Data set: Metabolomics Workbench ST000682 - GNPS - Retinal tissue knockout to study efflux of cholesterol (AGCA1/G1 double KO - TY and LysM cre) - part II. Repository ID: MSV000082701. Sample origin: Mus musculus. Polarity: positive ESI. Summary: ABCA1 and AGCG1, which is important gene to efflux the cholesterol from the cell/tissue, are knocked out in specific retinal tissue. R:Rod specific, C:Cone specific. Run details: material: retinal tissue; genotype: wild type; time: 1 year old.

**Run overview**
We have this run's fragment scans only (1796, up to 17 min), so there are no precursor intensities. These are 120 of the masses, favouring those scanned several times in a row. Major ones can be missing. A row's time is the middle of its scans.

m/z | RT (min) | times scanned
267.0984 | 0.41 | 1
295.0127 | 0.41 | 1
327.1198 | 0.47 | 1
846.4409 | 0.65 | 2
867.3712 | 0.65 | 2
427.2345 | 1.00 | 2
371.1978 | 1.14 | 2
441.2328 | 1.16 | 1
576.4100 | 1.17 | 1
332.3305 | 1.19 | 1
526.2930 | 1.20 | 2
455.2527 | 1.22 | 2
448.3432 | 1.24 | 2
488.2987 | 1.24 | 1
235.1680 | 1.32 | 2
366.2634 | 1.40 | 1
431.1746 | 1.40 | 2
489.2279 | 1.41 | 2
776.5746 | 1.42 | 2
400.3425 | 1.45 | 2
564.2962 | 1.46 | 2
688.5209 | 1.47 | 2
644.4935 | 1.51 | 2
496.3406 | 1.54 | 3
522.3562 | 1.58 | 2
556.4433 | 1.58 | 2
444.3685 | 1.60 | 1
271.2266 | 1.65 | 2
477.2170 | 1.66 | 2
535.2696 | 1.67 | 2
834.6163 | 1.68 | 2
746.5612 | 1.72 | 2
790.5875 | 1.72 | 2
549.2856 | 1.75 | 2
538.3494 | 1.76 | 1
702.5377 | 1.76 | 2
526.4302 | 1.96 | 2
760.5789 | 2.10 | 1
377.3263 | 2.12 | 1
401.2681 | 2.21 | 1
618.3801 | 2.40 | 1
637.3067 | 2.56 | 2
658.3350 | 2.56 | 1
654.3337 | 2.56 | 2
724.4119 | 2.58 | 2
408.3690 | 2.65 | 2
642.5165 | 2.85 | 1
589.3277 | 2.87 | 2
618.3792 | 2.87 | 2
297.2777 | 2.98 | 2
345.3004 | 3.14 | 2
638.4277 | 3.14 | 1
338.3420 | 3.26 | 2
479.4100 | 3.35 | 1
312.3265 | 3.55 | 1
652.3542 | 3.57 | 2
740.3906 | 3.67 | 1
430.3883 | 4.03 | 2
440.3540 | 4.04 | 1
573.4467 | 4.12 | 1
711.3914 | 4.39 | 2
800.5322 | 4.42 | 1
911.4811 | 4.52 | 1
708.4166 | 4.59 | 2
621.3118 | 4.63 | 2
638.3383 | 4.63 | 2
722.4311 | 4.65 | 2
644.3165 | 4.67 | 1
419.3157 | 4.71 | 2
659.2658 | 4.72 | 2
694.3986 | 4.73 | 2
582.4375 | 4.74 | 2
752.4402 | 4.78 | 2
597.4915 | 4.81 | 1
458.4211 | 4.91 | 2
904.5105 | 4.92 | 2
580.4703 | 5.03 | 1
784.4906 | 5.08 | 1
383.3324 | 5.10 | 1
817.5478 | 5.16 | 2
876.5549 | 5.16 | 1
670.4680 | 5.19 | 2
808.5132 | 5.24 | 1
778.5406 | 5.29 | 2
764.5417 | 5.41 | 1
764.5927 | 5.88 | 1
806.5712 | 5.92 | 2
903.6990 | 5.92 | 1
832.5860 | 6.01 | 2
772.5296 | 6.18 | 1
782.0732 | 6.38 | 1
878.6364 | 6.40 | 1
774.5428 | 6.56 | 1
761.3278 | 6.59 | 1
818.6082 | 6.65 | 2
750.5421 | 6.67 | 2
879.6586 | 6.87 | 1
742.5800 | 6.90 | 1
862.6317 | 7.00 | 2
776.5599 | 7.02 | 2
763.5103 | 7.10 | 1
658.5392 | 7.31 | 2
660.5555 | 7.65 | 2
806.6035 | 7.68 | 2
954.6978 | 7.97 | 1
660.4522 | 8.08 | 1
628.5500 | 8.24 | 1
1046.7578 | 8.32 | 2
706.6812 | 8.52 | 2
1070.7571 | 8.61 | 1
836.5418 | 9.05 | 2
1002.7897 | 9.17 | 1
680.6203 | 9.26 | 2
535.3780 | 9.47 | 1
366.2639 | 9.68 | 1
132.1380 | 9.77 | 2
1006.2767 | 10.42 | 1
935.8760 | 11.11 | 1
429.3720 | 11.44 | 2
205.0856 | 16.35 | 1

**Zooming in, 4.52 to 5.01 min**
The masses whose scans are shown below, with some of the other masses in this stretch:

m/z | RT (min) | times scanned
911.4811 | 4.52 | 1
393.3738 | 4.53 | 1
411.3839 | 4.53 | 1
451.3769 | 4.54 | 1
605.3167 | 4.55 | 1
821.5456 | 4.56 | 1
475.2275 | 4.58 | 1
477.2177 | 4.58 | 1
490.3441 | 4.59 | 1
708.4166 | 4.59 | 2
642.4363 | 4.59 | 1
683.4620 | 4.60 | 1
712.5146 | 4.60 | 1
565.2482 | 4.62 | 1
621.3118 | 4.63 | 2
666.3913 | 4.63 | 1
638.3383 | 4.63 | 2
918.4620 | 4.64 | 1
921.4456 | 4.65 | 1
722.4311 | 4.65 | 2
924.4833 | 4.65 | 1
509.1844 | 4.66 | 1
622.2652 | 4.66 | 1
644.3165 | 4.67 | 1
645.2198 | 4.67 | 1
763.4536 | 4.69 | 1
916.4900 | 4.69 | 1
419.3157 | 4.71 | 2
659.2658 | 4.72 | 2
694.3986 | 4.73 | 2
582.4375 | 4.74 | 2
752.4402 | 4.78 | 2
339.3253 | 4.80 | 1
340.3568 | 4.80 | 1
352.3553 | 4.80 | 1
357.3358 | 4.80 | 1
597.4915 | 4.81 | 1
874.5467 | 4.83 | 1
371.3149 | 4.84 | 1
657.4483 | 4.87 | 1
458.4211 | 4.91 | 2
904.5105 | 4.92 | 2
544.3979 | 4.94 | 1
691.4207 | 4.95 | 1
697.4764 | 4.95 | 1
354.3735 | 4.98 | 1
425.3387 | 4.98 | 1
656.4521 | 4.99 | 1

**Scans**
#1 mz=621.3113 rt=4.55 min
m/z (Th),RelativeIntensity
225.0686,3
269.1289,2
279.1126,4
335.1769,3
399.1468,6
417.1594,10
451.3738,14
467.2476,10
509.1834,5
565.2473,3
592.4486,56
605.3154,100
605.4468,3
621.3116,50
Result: The ion is C33H51O7P2+. A better scan would help confirm this.

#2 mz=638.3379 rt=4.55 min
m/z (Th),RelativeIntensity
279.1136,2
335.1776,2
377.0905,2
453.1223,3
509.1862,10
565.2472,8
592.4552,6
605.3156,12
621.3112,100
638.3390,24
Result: Ion formula probably C33H54NO7P2+. Confidence 0.59.
Structure candidates for C33H50O7P2 [M+NH4]+, most likely first: CC(C)(C)c1ccc(OP2OCC3(CO2)COP(=O)(Oc2ccc(C(C)(C)C)cc2C(C)(C)C)OC3)c(C(C)(C)C)c1 (0.39); not listed (0.61)
Assigned peaks: 509.1862 C25H35O7P2+; 565.2472 C29H43O7P2+ (loss of C4H11N); 621.3112 C33H51O7P2+ (loss of NH3); 638.3390 C33H54NO7P2+ precursor

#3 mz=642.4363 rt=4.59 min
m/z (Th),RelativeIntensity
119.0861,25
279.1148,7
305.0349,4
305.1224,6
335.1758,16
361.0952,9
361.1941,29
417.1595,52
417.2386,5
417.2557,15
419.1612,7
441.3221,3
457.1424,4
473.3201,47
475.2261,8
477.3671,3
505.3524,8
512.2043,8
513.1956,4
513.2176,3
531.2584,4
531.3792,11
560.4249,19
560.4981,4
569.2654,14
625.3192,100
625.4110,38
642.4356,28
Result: Mass differences fit NH3 to 625.4110. Low-mass fragments fit 119.0861 C9H11+. Formula: undetermined. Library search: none.

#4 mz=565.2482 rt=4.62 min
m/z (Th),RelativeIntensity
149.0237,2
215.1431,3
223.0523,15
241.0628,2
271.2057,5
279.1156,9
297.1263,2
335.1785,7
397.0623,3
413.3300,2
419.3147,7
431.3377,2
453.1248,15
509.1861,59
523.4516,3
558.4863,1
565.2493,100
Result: Ion formula probably C29H43O7P2+. Confidence 0.58.
Assigned peaks: 149.0237 C8H5O3+; 215.1431 C15H19O+; 223.0523 C11H12O3P+; 271.2057 C19H27O+; 397.0623 C17H19O7P2+; 419.3147 C26H43O4+; 453.1248 C21H27O7P2+; 509.1861 C25H35O7P2+ (loss of C4H8); 565.2493 C29H43O7P2+ precursor

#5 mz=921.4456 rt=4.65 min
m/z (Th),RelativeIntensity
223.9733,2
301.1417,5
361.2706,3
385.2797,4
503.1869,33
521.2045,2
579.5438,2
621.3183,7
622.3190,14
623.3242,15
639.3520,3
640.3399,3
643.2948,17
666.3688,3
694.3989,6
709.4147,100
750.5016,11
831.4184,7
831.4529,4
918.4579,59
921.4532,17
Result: Ion formula probably C45H70NaO18+. Confidence 0.55.
Assigned peaks: 301.1417 C16H22NaO4+; 623.3242 C27H52NaO14+; 921.4532 C45H70NaO18+ precursor

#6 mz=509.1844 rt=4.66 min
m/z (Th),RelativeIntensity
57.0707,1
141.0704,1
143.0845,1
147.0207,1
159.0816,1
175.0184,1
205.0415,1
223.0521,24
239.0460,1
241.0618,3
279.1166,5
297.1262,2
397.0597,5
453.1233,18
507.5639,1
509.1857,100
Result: Reads as metal adduct ion. Confidence 0.66.

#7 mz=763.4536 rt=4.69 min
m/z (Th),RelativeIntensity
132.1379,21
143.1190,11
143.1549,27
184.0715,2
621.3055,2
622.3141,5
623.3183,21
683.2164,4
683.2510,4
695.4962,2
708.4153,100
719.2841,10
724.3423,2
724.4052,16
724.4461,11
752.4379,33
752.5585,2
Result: Low-mass fragments fit 143.1549 C8H19N2+, 132.1379 C7H18NO+. Formula: undetermined. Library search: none.

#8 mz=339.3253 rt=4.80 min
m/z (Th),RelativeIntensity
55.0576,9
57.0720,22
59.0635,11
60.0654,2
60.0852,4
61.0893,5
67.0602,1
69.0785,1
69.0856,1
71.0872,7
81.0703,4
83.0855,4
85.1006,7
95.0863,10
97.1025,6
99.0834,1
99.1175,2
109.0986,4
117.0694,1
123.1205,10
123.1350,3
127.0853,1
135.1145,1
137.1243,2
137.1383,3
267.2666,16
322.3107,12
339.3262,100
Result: The ion is C22H43O2+.

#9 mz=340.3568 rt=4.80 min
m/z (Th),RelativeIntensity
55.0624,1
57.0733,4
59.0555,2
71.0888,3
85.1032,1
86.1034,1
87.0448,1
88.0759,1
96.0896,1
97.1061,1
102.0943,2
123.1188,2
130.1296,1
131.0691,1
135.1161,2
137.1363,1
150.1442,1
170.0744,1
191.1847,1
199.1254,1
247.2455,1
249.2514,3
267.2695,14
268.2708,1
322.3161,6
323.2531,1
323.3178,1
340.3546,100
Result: Low-mass fragments fit 135.1161 C10H15+, 88.0759 C4H10NO+, 87.0448 C4H7O2+. Formula: undetermined. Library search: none.

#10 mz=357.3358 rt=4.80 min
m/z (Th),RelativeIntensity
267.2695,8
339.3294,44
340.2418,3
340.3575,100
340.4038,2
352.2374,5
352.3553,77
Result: Ion formula probably C22H45O3+. Some main peaks are unassigned, so the spectrum may be mixed.

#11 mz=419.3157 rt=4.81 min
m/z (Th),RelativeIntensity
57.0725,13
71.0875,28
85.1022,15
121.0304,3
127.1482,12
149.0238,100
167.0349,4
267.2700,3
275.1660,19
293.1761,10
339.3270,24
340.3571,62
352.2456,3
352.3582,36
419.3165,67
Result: C26H43O4+; most likely C26H42O4 as [M+H]+. No structure assigned.

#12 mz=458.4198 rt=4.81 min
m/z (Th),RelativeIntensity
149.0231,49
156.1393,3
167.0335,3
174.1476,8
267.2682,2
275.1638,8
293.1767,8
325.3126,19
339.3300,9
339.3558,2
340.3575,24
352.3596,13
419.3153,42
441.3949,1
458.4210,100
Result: Ion formula probably C27H56NO4+. A better scan would help confirm this.

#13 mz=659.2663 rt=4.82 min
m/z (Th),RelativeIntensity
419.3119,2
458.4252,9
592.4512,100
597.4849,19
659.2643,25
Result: Ion formula probably C33H50KO7P2+. Another ion of the same compound would help confirm this. Some main peaks are unassigned, so the spectrum may be mixed.

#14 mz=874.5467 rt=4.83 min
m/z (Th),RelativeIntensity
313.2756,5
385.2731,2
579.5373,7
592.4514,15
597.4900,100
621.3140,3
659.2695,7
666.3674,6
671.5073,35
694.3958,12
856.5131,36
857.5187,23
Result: phosphatidylinositol; PI 36:5; C45H77O13P; [M+NH4]+. Sum composition; the individual chains are not resolved.
Assigned peaks: 313.2756 C19H37O3+; 592.4514 C35H63NO4P+; 597.4900 C39H65O4+; 671.5073 C38H71O9+; 694.3958 C33H61NO12P+; 856.5131 C45H77O13P+•; 857.5187 C45H78O13P+ (loss of NH3)

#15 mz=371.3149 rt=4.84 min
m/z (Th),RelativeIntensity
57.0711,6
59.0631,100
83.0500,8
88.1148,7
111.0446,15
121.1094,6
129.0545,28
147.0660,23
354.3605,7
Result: Tentatively Di(2-ethylhexyl) adipate, CCCCC(CC)COC(=O)CCCCC(=O)OCC(CC)CCCC (C22H42O4, [M+H]+).

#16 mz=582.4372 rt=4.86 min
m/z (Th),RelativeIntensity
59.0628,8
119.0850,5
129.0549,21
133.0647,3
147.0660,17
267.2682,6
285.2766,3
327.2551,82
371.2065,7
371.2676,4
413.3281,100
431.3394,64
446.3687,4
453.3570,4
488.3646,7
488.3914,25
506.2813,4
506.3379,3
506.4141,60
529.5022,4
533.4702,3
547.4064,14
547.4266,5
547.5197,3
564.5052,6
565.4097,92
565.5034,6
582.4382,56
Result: Mass differences fit NH3 to 565.4097. Low-mass fragments fit 129.0549 C6H9O3+. Formula: undetermined. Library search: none.

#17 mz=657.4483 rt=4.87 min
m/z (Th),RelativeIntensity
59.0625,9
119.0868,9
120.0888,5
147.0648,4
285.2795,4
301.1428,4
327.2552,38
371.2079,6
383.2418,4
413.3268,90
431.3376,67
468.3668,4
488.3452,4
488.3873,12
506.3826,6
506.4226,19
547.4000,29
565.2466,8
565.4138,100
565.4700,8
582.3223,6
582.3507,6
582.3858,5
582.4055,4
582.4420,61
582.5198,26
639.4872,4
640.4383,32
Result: Candidate ion formulas, none certain: C38H61N2O7+, score 0.29. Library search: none.

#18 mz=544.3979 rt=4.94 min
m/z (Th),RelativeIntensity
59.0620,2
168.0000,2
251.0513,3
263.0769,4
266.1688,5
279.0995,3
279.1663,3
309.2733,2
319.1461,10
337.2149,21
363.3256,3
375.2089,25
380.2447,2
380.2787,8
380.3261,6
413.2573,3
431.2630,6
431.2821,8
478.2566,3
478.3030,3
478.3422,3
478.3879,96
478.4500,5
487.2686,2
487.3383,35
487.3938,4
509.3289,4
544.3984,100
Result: Ion formula probably C33H54NO5+. A better scan would help confirm this. Confidence 0.65.
Assigned peaks: 380.2787 C22H38NO4+; 478.3879 C29H52NO4+ (loss of C4H2O); 544.3984 C33H54NO5+ precursor

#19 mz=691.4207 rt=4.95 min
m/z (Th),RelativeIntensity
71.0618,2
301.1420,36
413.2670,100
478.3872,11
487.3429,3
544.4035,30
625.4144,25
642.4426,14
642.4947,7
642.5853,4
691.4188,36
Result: C40H60NaO8+; most likely C40H60O8 as [M+Na]+. No structure assigned. A better scan would help confirm this. Confidence 0.73.
Structure candidates for C40H60O8 [M+Na]+, most likely first: CCC(C)C(=O)c1c(O)c(CC=C(C)C)c(O)c(C(CCCCC(C)C)c2c(O)c(CC=C(C)C)c(O)c(C(O)C(C)CC)c2O)c1O (in silico) (0.10); not listed (0.90)

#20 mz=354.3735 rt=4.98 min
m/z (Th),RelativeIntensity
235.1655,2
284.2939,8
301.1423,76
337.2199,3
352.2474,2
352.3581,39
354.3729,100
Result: Ion formula probably C23H48NO+.

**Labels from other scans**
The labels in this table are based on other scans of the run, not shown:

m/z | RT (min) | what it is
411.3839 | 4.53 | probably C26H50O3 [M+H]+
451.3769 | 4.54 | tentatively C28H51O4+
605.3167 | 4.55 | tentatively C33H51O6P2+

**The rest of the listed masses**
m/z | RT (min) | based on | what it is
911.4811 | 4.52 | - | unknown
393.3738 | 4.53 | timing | probably [M+H-H2O]+ of the molecule that gives 411.3839 (C26H50O3)
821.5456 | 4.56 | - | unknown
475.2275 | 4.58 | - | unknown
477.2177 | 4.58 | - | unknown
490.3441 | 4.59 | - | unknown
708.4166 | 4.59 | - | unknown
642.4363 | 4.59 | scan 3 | unknown
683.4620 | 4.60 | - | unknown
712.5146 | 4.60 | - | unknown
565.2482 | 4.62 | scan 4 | tentatively C29H43O7P2+
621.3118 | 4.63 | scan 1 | probably C33H51O7P2+
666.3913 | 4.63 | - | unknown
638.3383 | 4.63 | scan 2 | tentatively C33H54NO7P2+
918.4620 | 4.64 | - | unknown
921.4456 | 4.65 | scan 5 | tentatively C45H70NaO18+
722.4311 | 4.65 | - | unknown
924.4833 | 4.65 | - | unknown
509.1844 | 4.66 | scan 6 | probably a metal adduct ion
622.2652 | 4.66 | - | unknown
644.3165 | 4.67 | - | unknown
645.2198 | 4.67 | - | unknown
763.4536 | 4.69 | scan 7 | unknown
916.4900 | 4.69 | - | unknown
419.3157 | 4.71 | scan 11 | probably C26H42O4 [M+H]+
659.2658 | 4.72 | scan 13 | tentatively C33H50KO7P2+ (the spectrum may be mixed)
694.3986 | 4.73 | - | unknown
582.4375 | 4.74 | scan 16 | unknown
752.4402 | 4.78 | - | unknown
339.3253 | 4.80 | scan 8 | probably C22H43O2+
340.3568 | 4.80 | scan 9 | unknown
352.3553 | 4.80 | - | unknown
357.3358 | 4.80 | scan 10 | tentatively C22H45O3+ (the spectrum may be mixed)
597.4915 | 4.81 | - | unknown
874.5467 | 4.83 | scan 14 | PI 36:5, C45H77O13P [M+NH4]+
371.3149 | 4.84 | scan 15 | tentatively Di(2-ethylhexyl) adipate, C22H42O4 [M+H]+, usually a lab contaminant
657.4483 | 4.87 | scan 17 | unknown
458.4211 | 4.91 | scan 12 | tentatively C27H56NO4+
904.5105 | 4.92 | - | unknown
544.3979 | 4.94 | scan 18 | tentatively C33H54NO5+
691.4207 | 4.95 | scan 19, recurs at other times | probably C40H60O8 [M+Na]+ (perhaps background, or a peak's tail)
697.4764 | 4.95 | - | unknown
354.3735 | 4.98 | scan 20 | tentatively C23H48NO+
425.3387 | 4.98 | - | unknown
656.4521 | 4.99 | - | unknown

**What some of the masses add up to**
- At 4.53 min, 2 masses probably come from one molecule, C26H50O3: 411.3839 [M+H]+ and 393.3738 [M+H-H2O]+.